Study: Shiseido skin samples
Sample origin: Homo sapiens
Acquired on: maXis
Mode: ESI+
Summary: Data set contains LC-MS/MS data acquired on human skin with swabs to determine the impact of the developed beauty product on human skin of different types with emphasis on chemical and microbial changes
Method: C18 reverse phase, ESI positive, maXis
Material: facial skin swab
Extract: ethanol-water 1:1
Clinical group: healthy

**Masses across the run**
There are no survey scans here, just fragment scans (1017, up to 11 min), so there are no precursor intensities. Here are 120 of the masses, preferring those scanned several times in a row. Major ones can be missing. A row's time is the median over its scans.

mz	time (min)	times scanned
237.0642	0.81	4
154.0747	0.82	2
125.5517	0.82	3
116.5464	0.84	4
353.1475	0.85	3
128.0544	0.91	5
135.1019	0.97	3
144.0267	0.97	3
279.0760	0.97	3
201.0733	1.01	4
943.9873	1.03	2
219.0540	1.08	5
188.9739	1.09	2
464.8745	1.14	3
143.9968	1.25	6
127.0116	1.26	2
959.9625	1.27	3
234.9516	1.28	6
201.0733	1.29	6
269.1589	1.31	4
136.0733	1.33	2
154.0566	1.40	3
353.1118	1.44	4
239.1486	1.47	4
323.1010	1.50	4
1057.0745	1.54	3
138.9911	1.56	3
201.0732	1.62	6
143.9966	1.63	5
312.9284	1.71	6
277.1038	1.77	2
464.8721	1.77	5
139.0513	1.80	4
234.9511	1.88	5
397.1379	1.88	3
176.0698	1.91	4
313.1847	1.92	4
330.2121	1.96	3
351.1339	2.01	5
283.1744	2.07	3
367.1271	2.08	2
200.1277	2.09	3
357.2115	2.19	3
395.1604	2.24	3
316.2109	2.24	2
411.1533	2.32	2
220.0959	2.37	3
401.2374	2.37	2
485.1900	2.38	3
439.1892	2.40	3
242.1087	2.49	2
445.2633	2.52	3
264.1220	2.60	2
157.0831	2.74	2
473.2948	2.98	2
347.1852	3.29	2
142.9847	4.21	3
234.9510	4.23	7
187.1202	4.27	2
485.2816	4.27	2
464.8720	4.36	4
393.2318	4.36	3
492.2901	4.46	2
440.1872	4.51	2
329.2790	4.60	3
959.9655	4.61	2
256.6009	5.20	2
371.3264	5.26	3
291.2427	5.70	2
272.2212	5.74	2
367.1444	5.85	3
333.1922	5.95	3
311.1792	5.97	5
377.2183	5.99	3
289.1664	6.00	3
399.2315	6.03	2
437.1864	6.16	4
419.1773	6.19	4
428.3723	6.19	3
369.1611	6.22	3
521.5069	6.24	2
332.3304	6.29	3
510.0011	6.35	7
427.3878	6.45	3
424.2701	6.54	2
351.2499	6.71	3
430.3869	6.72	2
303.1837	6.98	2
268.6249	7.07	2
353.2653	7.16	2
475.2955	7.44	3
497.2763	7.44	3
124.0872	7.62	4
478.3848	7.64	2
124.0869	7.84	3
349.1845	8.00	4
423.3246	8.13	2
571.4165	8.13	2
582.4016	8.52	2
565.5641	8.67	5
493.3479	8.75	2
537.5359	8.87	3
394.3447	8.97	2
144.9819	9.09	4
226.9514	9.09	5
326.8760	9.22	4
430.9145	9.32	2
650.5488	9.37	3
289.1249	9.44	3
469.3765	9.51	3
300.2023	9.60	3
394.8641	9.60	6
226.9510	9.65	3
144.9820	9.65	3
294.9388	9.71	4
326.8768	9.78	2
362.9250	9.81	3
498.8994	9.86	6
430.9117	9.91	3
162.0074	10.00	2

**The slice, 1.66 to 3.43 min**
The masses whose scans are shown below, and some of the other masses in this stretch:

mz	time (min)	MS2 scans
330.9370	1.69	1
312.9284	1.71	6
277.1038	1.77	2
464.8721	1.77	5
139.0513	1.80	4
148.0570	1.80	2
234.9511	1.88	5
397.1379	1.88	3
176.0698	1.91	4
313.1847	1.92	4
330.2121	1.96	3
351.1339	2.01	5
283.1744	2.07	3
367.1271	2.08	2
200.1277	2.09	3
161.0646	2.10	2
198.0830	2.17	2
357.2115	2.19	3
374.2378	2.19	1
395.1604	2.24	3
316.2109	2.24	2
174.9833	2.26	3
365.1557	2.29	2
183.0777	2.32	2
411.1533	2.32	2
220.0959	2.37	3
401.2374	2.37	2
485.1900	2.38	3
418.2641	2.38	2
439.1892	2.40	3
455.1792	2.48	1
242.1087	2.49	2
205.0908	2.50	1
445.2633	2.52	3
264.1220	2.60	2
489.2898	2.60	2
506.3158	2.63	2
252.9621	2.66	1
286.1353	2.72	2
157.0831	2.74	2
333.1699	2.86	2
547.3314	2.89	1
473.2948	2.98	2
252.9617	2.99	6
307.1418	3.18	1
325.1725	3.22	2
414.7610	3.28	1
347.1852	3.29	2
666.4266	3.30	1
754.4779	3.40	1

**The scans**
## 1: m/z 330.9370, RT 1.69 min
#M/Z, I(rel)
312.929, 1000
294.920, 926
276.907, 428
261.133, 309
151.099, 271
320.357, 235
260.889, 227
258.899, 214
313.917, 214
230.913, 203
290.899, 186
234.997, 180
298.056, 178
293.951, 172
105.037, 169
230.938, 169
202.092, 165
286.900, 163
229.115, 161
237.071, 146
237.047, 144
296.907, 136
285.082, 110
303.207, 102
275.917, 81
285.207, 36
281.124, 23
Neutral losses: H2O to 312.929, 3 H2O to 276.907.

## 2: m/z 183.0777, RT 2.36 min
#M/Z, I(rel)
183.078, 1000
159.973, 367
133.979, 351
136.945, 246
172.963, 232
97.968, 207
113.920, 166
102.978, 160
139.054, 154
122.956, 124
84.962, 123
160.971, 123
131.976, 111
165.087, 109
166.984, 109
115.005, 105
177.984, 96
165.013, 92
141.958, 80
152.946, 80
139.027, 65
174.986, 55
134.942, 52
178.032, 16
Likely inorganic or metal-containing ion. This scan alone may not settle the call.

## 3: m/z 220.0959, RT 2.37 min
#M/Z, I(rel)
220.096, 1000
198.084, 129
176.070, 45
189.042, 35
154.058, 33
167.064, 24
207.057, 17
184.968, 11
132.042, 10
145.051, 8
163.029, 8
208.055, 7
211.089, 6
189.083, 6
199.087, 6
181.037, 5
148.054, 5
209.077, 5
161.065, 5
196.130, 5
Best ion formula, uncertain: C12H14NO3+. This scan alone may not settle the call.

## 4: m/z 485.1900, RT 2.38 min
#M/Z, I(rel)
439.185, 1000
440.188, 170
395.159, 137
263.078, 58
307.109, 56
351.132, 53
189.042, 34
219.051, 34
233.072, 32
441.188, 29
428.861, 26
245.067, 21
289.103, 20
Candidate ion formulas, none certain: C25H29N2O8+, score 0.29. Neutral losses: CH2O2 to 439.185.

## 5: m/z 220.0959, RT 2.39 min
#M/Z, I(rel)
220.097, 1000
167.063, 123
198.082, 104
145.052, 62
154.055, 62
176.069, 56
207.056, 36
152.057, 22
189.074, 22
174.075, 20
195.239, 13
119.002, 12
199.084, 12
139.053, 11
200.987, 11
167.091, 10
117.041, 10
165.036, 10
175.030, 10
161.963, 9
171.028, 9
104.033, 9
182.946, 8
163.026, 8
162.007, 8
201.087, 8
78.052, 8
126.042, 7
Best ion formula, uncertain: C12H14NO3+. This scan alone may not settle the call.

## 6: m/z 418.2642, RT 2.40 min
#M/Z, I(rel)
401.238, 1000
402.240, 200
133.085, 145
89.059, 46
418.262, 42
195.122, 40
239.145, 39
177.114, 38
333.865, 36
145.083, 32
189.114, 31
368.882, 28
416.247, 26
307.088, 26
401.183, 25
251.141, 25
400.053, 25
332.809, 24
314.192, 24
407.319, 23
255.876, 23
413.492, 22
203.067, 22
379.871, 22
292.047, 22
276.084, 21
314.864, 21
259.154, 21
Best ion formula, uncertain: C17H40NO10+. This ion alone may not settle the call.
Peaks: 89.059 = C4H9O2+; 133.085 = C6H13O3+; 195.122 = C8H19O5+; 401.238 = C17H37O10+ (loss of NH3); 418.262 = C17H40NO10+ precursor

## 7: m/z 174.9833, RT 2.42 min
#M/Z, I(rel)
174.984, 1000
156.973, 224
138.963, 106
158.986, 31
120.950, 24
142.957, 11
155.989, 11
Likely inorganic or metal-containing ion.

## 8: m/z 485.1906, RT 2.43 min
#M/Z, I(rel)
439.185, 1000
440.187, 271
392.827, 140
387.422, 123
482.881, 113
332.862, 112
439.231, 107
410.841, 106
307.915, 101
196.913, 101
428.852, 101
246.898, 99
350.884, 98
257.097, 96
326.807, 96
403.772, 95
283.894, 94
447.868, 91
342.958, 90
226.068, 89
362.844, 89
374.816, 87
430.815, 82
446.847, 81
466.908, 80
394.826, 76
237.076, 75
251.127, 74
Candidate ion formulas, none certain: C29H29N2O3S+, score 0.10; C25H29N2O8+, score 0.09. Neutral losses: CH2O2 to 439.185.

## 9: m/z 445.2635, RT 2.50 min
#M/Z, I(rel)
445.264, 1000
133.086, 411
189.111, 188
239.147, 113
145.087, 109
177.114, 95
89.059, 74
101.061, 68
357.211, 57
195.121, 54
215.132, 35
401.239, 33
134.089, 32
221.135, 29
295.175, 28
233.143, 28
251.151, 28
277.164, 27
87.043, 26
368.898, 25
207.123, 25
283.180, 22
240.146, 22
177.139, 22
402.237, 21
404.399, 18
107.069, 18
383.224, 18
[M+H]+ of C19H40O11; a weak lead is OCCOCCOCCOCCOCCOCCOCCOCCOCCOCO or something close to it.
Peaks: 87.043 = C4H7O2+; 89.059 = C4H9O2+; 101.061 = C5H9O2+; 107.069 = C4H11O3+; 133.086 = C6H13O3+; 145.087 = C7H13O3+; 177.114 = C8H17O4+; 189.111 = C9H17O4+; 195.121 = C8H19O5+; 207.123 = C9H19O5+; 239.147 = C10H23O6+; 251.151 = C11H23O6+; 295.175 = C13H27O7+; 357.211 = C15H33O9+ (loss of C4H8O2); 383.224 = C17H35O9+ (loss of C2H6O2); 401.239 = C17H37O10+ (loss of C2H4O); 445.264 = C19H41O11+ precursor

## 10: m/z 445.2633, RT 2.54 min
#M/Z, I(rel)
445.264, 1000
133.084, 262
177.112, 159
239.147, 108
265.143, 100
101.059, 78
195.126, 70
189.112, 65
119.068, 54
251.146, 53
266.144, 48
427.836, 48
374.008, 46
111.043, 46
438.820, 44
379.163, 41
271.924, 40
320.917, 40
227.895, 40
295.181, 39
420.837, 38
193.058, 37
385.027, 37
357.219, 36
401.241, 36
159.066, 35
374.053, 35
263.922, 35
Best ion formula, uncertain: C19H41O11+. This scan alone may not settle the call.

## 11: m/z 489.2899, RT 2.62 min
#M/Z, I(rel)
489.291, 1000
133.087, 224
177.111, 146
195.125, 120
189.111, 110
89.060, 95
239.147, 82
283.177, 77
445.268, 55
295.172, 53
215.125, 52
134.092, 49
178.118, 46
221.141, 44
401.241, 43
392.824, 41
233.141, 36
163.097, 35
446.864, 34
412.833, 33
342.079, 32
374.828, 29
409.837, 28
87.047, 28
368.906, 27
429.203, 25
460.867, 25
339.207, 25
C21H45O12+; most likely C21H44O12 as [M+H]+. No structure assigned. This scan alone may not settle the call.
Peaks: 89.060 = C4H9O2+; 133.087 = C6H13O3+; 163.097 = C7H15O4+; 177.111 = C8H17O4+; 189.111 = C9H17O4+; 195.125 = C8H19O5+; 233.141 = C11H21O5+; 239.147 = C10H23O6+; 283.177 = C12H27O7+; 401.241 = C17H37O10+ (loss of C4H8O2); 445.268 = C19H41O11+ (loss of C2H4O); 489.291 = C21H45O12+ precursor

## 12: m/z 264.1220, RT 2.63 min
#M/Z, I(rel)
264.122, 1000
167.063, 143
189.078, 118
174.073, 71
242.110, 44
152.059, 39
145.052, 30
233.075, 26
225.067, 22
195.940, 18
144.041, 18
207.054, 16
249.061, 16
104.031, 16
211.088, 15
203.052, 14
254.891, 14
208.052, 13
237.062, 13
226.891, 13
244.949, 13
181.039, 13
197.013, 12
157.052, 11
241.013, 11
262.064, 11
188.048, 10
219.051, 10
Best ion formula, uncertain: C12H19NNaO4+.

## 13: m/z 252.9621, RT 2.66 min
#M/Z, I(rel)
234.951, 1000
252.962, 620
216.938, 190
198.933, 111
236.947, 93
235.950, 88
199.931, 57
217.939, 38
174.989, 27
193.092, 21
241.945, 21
Likely inorganic or metal-containing ion.

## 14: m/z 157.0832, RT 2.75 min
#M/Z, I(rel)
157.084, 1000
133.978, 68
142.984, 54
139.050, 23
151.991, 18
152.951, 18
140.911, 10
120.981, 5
Best ion formula, uncertain: C6H14NaO3+. This scan alone may not settle the call.

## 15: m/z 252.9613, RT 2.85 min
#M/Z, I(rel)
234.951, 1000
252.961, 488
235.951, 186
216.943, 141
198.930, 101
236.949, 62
Likely inorganic or metal-containing ion.

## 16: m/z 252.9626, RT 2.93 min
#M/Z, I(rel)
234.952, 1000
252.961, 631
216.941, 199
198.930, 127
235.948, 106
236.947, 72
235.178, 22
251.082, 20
Likely inorganic or metal-containing ion.

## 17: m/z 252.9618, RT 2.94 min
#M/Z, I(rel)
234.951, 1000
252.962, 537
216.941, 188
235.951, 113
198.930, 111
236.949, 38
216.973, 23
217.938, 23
Likely inorganic or metal-containing ion.

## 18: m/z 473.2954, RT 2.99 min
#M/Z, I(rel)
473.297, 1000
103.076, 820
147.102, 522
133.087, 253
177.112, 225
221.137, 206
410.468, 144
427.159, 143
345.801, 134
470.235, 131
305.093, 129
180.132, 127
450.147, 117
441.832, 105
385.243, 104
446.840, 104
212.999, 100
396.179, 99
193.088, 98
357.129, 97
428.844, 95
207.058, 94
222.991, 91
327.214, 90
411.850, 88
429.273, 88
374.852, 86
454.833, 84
Best ion formula, uncertain: C21H45O11+.
Peaks: 103.076 = C5H11O2+; 133.087 = C6H13O3+; 147.102 = C7H15O3+; 177.112 = C8H17O4+; 193.088 = C11H13O3+; 221.137 = C10H21O5+; 327.214 = C18H31O5+; 385.243 = C17H37O9+ (loss of C4H8O2); 429.273 = C19H41O10+ (loss of C2H4O); 473.297 = C21H45O11+ precursor
Chance of each structure for C21H44O11 [M+H]+: COCCOCCOCCOCCOCCOCCOCCOCCOCCOCCO (0.38); CC(O)COCCOCCOCCOCCOCCOCCOCCOCCOCCO (0.09); COCCOCCOCCOCCOCC(O)COCCOCCOCCOCCOC (0.06); not listed (0.47)

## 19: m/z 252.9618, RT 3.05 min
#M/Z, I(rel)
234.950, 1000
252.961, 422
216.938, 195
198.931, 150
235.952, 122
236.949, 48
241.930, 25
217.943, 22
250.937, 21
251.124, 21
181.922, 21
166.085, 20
Likely inorganic or metal-containing ion.

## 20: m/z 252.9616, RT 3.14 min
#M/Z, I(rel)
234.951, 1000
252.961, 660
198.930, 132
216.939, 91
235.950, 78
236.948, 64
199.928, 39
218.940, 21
Likely inorganic or metal-containing ion.

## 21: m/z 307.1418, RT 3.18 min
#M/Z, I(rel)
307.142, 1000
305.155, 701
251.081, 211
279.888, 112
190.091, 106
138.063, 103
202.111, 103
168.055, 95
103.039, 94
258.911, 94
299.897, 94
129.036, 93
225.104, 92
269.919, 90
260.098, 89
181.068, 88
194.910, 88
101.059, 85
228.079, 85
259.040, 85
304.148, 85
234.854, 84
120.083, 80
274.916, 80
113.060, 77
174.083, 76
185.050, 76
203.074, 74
Neutral losses: C4H8 to 251.081.

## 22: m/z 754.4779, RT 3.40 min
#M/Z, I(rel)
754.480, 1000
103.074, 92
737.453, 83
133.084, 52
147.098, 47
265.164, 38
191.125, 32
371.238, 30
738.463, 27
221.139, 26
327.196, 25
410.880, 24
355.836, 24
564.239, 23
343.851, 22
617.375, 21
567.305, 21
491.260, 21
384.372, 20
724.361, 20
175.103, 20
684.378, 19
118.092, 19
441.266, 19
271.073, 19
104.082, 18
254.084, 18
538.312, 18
Best ion formula, uncertain: C33H72NO17+. This scan alone may not settle the call.

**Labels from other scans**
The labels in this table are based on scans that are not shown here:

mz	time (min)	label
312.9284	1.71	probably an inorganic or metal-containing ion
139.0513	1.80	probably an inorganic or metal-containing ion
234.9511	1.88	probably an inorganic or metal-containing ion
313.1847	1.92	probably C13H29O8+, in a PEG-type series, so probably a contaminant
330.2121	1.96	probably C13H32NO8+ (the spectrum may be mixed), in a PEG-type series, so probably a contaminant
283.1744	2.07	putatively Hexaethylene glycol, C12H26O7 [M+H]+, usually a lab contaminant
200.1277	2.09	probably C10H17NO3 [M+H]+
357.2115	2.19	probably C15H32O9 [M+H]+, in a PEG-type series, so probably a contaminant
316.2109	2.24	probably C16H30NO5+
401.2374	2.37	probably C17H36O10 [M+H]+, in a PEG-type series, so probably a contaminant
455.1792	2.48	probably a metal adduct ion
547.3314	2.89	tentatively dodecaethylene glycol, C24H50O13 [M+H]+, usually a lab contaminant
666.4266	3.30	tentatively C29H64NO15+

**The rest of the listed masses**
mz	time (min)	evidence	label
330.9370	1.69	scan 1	not assigned
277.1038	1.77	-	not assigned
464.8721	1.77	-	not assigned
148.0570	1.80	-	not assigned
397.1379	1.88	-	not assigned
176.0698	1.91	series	likely a PEG-type polymer or detergent, one of a series 44.026 Da apart in neutral mass
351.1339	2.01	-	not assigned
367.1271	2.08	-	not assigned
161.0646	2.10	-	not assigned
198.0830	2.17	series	likely a PEG-type polymer or detergent, one of a series 44.026 Da apart in neutral mass
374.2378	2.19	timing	probably [M+NH4]+ of the molecule that gives 357.2115 (C15H32O9), in a PEG-type series, so probably a contaminant
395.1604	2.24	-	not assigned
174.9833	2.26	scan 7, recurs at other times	probably an inorganic or metal-containing ion (perhaps background, or a peak's tail)
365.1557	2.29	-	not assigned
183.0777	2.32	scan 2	probably an inorganic or metal-containing ion
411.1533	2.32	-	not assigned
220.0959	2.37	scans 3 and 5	tentatively C12H14NO3+, in a PEG-type series, so probably a contaminant
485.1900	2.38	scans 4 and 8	not assigned
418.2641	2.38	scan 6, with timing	probably [M+NH4]+ of the molecule that gives 401.2374 (C17H36O10), in a PEG-type series, so probably a contaminant
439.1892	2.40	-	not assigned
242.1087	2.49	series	likely a PEG-type polymer or detergent, one of a series 44.026 Da apart in neutral mass
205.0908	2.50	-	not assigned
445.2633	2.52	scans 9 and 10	tentatively OCCOCCOCCOCCOCCOCCOCCOCCOCCOCO or an isomer, C19H40O11 [M+H]+, usually a lab contaminant
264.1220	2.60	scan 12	tentatively C12H19NNaO4+, in a PEG-type series, so probably a contaminant
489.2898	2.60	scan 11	probably C21H44O12 [M+H]+, in a PEG-type series, so probably a contaminant
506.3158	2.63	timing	probably [M+NH4]+ of the molecule that gives 489.2898 (C21H44O12), in a PEG-type series, so probably a contaminant
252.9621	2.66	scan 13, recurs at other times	probably an inorganic or metal-containing ion (perhaps background, or a peak's tail)
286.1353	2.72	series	likely a PEG-type polymer or detergent, one of a series 44.026 Da apart in neutral mass
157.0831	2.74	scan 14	tentatively C6H14NaO3+
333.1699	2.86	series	likely a PEG-type polymer or detergent, one of a series 44.026 Da apart in neutral mass
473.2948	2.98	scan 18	tentatively C21H45O11+
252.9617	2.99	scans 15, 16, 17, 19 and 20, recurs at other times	probably an inorganic or metal-containing ion (perhaps background, or a peak's tail)
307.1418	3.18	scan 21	not assigned
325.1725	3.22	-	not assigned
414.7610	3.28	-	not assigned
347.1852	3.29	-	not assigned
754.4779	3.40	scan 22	tentatively C33H72NO17+

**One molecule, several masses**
- At 2.19 min, 2 masses probably come from one molecule, C15H32O9, in a PEG-type series, so probably a contaminant: 357.2115 [M+H]+ and 374.2378 [M+NH4]+.
- At 2.37 min, 2 masses probably come from one molecule, C17H36O10, in a PEG-type series, so probably a contaminant: 401.2374 [M+H]+ and 418.2641 [M+NH4]+.
- At 2.60 min, 2 masses probably come from one molecule, C21H44O12, in a PEG-type series, so probably a contaminant: 489.2898 [M+H]+ and 506.3158 [M+NH4]+.